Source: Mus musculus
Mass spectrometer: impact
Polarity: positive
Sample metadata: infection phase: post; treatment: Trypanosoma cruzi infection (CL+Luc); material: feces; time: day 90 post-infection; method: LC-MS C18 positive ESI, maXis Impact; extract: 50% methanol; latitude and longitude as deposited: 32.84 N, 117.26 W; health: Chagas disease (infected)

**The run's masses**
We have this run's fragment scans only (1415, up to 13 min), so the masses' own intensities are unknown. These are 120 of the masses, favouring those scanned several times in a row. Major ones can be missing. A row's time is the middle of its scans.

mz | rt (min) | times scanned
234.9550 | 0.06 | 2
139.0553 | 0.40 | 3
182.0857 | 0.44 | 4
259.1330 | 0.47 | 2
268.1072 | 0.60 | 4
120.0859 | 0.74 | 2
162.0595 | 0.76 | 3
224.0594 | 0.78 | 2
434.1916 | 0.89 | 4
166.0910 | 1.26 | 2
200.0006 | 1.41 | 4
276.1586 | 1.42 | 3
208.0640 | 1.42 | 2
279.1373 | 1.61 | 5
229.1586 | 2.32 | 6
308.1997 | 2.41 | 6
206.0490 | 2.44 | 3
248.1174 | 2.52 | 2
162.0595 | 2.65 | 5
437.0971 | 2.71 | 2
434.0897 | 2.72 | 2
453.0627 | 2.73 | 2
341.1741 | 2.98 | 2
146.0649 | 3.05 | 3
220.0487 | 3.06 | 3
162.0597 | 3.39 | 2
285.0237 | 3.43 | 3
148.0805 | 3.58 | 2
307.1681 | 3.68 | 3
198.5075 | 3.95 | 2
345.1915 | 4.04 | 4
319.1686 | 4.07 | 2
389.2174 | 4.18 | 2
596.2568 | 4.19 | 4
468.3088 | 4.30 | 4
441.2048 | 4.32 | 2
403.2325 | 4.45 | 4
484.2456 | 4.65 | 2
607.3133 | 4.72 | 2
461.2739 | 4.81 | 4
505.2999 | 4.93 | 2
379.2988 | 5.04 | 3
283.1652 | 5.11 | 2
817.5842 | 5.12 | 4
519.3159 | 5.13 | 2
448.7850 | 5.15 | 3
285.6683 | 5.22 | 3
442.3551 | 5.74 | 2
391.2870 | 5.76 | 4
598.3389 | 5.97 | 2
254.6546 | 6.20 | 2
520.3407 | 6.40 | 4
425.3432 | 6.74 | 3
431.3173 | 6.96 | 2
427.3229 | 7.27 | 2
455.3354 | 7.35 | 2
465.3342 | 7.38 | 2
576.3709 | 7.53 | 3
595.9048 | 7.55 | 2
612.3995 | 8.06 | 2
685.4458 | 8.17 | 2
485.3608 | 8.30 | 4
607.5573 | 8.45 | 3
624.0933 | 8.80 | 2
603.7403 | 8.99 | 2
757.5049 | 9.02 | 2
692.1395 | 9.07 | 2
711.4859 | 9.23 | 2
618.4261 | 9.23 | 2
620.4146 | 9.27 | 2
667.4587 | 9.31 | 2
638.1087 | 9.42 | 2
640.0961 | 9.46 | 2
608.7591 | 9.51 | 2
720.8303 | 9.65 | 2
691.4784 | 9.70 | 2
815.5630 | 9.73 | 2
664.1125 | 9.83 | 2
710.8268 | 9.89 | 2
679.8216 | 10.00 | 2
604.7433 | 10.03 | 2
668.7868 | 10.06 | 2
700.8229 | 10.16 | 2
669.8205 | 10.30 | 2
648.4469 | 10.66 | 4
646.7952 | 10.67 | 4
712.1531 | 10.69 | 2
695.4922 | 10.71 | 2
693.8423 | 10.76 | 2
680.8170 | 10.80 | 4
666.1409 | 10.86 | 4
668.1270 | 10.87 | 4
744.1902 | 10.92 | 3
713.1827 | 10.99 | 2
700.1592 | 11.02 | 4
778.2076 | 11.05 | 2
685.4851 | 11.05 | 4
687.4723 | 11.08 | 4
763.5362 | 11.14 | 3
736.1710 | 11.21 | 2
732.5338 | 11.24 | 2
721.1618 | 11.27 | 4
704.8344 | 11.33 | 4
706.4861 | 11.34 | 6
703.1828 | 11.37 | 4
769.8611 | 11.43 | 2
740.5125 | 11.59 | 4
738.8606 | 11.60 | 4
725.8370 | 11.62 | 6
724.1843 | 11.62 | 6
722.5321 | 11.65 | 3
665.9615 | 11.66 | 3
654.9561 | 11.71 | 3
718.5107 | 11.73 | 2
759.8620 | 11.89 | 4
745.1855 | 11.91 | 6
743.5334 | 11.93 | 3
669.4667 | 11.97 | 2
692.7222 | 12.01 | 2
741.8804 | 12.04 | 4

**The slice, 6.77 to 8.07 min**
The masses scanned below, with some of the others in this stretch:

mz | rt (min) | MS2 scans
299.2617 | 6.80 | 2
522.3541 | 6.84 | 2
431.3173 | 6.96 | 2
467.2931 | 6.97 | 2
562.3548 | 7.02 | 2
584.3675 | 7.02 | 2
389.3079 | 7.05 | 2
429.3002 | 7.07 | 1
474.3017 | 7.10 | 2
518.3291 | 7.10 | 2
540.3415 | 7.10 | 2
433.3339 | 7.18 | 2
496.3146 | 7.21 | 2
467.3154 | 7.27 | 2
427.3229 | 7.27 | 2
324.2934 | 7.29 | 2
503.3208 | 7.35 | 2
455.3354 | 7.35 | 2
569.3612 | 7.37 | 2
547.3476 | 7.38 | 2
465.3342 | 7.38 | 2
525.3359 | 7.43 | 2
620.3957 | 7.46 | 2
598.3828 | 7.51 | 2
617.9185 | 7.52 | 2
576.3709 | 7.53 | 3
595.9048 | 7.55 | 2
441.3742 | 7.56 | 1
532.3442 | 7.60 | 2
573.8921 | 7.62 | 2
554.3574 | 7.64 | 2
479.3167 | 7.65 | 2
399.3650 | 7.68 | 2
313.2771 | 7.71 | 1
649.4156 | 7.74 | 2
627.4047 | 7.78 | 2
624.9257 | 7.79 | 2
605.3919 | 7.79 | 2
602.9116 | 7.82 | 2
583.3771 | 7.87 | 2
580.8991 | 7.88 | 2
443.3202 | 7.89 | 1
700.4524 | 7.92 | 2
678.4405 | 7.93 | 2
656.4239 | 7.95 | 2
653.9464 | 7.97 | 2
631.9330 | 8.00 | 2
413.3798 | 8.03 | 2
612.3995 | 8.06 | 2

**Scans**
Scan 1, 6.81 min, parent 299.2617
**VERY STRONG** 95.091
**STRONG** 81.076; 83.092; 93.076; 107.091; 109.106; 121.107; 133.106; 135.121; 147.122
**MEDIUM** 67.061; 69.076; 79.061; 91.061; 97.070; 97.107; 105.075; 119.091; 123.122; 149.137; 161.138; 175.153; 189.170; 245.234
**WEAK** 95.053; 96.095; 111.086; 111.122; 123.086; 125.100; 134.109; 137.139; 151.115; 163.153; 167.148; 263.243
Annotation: Ion formula probably C18H35O3+. A better scan would help confirm this. Much of the strong signal is not assigned to this ion.

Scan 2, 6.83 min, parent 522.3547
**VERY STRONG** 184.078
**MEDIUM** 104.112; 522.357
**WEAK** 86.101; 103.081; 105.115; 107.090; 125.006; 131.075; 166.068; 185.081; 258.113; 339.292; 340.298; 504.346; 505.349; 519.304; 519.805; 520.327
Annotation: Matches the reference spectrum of LPC 18:1: C26H52NO7P, ion [M+H]+. Double-bond position and branching are not determined. Class: lysophosphatidylcholine.
Annotated peaks:
184.078 C12H10NO+
339.292 C21H39O3+ (C5H14NO4P lost)
504.346 C26H51NO6P+ (H2O lost)
522.357 C26H53NO7P+ (precursor)

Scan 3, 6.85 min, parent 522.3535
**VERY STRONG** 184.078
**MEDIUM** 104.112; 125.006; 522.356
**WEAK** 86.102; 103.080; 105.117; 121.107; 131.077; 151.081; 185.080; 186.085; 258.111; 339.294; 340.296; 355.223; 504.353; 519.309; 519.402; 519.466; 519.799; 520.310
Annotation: The ion is C26H53NO7P+. Class: Glycerophospholipids. A better scan would help confirm this.
Annotated peaks:
184.078 C12H10NO+
504.353 C26H51NO6P+ (H2O lost)
522.356 C26H53NO7P+ (precursor)

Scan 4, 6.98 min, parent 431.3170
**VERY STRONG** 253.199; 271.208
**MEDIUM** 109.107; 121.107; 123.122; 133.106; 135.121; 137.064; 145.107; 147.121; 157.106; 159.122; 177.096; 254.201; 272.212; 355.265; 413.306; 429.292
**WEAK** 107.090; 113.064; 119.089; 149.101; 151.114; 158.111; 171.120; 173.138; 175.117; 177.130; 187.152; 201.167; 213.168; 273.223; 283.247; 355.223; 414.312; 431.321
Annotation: The ion is C27H43O4+. A better scan would help confirm this.

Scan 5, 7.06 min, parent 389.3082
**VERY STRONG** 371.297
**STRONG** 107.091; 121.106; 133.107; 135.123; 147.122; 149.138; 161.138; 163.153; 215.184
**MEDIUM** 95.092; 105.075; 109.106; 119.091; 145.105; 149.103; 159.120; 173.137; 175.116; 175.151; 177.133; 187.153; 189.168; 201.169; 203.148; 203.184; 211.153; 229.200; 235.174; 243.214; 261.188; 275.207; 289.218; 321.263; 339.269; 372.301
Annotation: The ion is C25H41O3+. A better scan would help confirm this. Much of the strong signal is not assigned to this ion.

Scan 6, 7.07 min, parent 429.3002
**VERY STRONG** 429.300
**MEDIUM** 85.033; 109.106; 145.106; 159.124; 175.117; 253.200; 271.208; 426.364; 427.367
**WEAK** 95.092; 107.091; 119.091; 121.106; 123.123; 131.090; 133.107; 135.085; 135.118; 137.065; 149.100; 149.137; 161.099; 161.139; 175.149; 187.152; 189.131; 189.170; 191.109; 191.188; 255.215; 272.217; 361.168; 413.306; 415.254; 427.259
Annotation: Ion formula probably C25H42NaO4+. A better scan would help confirm this.

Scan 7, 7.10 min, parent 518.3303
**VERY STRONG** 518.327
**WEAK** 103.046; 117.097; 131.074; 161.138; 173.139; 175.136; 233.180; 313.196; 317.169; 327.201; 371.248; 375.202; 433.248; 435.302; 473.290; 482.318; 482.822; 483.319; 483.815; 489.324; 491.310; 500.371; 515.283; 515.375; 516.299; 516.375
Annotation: Ion formula probably C26H49NO7P+. A better scan would help confirm this.

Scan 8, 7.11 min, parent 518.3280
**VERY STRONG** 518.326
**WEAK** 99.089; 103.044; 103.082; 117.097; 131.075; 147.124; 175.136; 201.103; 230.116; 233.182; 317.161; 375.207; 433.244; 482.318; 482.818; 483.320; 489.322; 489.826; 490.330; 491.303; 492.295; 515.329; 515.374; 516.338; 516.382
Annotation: Ion formula probably C26H49NO7P+. A better scan would help confirm this.

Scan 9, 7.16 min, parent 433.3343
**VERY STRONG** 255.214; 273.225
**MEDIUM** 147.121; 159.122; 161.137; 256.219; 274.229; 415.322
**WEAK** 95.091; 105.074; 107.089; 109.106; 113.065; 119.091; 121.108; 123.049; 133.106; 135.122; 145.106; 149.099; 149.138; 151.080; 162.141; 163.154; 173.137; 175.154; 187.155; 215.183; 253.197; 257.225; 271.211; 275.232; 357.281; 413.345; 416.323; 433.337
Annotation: Ion formula probably C27H45O4+. A better scan would help confirm this.
Annotated peaks:
255.214 C19H27+ (C8H18O4 lost)
273.225 C19H29O+ (C8H16O3 lost)
357.281 C24H37O2+ (C3H8O2 lost)
415.322 C27H43O3+ (H2O lost)
433.337 C27H45O4+ (precursor)
Possible structures for C27H44O4 [M+H]+ (probability):
CC1COC(C2(O)OC3CC4C5CCC6CC(O)CCC6(C)C5CCC4(C)C3C2C)C1, p=0.17
CC1COC2(OC3CC4C5CCC6CC(O)CCC6(C)C5CCC4(C)C3C2C)C(O)C1, p=0.04
Barbourgenin, CC1C2C(CC3C4CCC5CC(O)CCC5(C)C4CCC32C)OC12CCC(CO)CO2, p=0.04
something else, p=0.75

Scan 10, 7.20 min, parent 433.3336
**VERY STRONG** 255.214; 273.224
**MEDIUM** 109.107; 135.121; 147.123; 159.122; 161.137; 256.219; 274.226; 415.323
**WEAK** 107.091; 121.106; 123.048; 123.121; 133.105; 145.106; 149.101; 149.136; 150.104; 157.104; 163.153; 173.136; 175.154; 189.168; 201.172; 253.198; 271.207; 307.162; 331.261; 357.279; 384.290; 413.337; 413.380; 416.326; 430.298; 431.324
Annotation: Ion formula probably C27H45O4+. A better scan would help confirm this.
Annotated peaks:
255.214 C19H27+ (C8H18O4 lost)
271.207 C19H27O+ (C8H18O3 lost)
273.224 C19H29O+ (C8H16O3 lost)
357.279 C24H37O2+ (C3H8O2 lost)
415.323 C27H43O3+ (H2O lost)
Possible structures for C27H44O4 [M+H]+ (probability):
CC1COC(C2(O)OC3CC4C5CCC6CC(O)CCC6(C)C5CCC4(C)C3C2C)C1, p=0.17
CC1COC2(OC3CC4C5CCC6CC(O)CCC6(C)C5CCC4(C)C3C2C)C(O)C1, p=0.04
Barbourgenin, CC1C2C(CC3C4CCC5CC(O)CCC5(C)C4CCC32C)OC12CCC(CO)CO2, p=0.04
something else, p=0.75

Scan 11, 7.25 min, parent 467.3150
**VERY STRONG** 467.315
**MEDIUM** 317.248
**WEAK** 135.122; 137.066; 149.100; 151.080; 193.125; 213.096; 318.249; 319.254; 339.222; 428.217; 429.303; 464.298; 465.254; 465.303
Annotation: Ion formula probably C28H44NaO4+. A better scan would help confirm this.
Annotated peaks:
193.125 C12H17O2+
467.315 C28H44NaO4+ (precursor)

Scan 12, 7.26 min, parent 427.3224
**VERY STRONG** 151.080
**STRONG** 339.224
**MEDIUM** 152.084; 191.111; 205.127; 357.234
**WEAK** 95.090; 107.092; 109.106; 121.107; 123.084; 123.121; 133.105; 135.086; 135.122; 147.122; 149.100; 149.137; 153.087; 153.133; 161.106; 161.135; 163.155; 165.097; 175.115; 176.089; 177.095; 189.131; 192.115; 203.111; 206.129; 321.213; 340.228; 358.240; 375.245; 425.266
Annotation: Ion C28H43O3+, likely [M+H]+ of C28H42O3; structure open. Much of the strong signal is not assigned to this ion.

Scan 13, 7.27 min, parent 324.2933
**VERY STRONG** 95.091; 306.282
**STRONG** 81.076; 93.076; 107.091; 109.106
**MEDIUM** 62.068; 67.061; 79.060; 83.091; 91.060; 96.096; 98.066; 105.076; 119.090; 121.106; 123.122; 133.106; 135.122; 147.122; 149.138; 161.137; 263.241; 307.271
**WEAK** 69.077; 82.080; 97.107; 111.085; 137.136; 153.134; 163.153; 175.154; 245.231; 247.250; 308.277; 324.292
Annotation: Ion formula probably C20H38NO2+. A better scan would help confirm this. Much of the strong signal is not assigned to this ion.

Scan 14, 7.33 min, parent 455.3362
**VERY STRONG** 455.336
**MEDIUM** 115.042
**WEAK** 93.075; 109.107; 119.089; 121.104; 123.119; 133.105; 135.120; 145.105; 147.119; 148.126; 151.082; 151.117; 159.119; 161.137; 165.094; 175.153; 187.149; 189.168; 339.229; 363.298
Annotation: Ion formula probably C24H48NaO6+. A better scan would help confirm this.

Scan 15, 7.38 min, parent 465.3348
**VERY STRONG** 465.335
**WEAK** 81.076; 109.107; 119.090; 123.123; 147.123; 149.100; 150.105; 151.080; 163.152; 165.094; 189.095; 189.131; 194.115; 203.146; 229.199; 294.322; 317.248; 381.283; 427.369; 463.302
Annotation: Ion formula probably C29H46NaO3+. Another ion of the same compound would help confirm this.

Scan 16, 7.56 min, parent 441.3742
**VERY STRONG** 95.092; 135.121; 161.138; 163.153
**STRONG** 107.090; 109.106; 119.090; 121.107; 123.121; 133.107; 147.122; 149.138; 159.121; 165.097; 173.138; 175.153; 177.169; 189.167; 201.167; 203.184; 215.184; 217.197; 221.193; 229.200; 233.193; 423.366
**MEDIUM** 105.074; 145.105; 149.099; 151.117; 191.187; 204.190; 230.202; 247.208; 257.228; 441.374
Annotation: The ion is C30H49O2+. A better scan would help confirm this. Much of the strong signal is not assigned to this ion.

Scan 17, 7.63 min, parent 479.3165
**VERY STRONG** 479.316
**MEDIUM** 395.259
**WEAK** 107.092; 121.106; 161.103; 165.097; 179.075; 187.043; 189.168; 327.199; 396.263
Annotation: Ion formula probably C29H44NaO4+. A better scan would help confirm this.

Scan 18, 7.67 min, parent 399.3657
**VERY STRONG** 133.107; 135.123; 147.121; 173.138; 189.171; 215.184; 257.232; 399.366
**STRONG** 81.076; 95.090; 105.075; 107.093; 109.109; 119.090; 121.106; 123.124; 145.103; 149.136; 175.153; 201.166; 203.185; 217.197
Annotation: Ion formula probably C28H47O+.

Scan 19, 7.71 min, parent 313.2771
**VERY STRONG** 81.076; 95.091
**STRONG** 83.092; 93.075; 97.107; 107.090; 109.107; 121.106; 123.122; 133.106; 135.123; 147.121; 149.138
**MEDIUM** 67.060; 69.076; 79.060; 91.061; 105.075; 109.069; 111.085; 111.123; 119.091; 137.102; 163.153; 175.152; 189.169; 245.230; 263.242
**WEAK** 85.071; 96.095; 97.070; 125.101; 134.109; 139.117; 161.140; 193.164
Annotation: Ion formula probably C19H37O3+. A better scan would help confirm this. Much of the strong signal is not assigned to this ion.

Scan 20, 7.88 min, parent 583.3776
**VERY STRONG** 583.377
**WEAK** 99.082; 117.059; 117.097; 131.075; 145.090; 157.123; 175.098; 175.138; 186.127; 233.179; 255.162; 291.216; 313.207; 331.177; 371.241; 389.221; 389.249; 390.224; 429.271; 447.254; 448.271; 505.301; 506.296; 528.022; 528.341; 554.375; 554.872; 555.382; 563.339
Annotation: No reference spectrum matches. No formula scored well. Losses from the precursor: CO to 555.382. Low-mass fragments fit 99.082 C6H11O+.

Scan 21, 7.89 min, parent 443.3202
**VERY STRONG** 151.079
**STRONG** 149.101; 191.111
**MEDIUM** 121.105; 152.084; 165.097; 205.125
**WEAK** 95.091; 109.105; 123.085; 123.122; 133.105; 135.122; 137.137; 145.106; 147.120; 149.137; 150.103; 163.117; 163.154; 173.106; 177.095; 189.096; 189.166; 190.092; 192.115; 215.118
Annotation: Ion formula probably C28H43O4+. A better scan would help confirm this. Much of the strong signal is not assigned to this ion.

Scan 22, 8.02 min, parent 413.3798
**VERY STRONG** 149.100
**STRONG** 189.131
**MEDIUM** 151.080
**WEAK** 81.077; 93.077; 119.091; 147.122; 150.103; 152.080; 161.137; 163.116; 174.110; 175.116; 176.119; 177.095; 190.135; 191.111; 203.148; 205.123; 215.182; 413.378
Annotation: The ion is C29H49O+. A better scan would help confirm this. Much of the strong signal is not assigned to this ion.

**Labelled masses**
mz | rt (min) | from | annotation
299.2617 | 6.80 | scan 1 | tentatively C18H35O3+ (the spectrum may be mixed)
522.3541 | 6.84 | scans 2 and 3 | putatively LPC 18:1, C26H52NO7P [M+H]+
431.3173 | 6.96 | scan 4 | probably C27H43O4+
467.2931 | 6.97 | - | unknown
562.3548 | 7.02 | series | likely an ethoxylated polymer, one of a series 44.026 Da apart in neutral mass
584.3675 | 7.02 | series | likely an ethoxylated polymer, one of a series 44.026 Da apart in neutral mass
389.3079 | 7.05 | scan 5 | probably C25H41O3+ (the spectrum may be mixed)
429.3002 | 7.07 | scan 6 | tentatively C25H42NaO4+
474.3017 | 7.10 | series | likely an ethoxylated polymer, one of a series 44.026 Da apart in neutral mass
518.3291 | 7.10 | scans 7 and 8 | tentatively C26H49NO7P+, in a PEG-type series, so probably a contaminant
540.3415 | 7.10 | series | likely an ethoxylated polymer, one of a series 44.026 Da apart in neutral mass
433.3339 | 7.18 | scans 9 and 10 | tentatively C27H45O4+
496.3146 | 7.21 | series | likely an ethoxylated polymer, one of a series 44.026 Da apart in neutral mass
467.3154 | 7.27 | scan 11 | tentatively C28H44NaO4+
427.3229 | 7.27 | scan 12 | probably C28H42O3 [M+H]+ (the spectrum may be mixed)
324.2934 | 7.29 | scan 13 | tentatively C20H38NO2+ (the spectrum may be mixed)
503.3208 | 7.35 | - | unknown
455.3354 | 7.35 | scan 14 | tentatively C24H48NaO6+
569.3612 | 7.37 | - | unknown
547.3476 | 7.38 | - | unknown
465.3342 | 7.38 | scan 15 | tentatively C29H46NaO3+
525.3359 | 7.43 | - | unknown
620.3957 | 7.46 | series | likely an ethoxylated polymer, one of a series 44.026 Da apart in neutral mass
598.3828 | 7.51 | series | likely an ethoxylated polymer, one of a series 44.026 Da apart in neutral mass
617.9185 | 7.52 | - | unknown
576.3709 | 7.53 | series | likely an ethoxylated polymer, one of a series 44.026 Da apart in neutral mass
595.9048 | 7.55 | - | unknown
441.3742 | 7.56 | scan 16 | probably C30H49O2+ (the spectrum may be mixed)
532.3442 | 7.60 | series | likely an ethoxylated polymer, one of a series 44.026 Da apart in neutral mass
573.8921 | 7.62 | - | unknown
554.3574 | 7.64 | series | likely an ethoxylated polymer, one of a series 44.026 Da apart in neutral mass
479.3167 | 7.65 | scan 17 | tentatively C29H44NaO4+
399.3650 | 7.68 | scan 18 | tentatively C28H47O+
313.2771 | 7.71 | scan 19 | tentatively C19H37O3+ (the spectrum may be mixed)
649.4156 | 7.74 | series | likely an ethoxylated polymer, one of a series 44.026 Da apart in neutral mass
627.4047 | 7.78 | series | likely an ethoxylated polymer, one of a series 44.026 Da apart in neutral mass
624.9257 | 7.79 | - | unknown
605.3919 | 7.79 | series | likely an ethoxylated polymer, one of a series 44.026 Da apart in neutral mass
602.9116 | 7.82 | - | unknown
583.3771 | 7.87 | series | likely an ethoxylated polymer, one of a series 44.026 Da apart in neutral mass
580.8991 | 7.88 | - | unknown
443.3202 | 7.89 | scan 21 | tentatively C28H43O4+ (the spectrum may be mixed)
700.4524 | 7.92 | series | likely an ethoxylated polymer, one of a series 44.026 Da apart in neutral mass
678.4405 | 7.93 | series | likely an ethoxylated polymer, one of a series 44.026 Da apart in neutral mass
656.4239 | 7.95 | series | likely an ethoxylated polymer, one of a series 44.026 Da apart in neutral mass
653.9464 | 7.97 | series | likely an ethoxylated polymer, one of a series 44.026 Da apart in neutral mass
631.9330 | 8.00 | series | likely an ethoxylated polymer, one of a series 44.026 Da apart in neutral mass
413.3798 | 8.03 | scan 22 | probably C29H49O+ (the spectrum may be mixed)
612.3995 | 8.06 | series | likely an ethoxylated polymer, one of a series 44.026 Da apart in neutral mass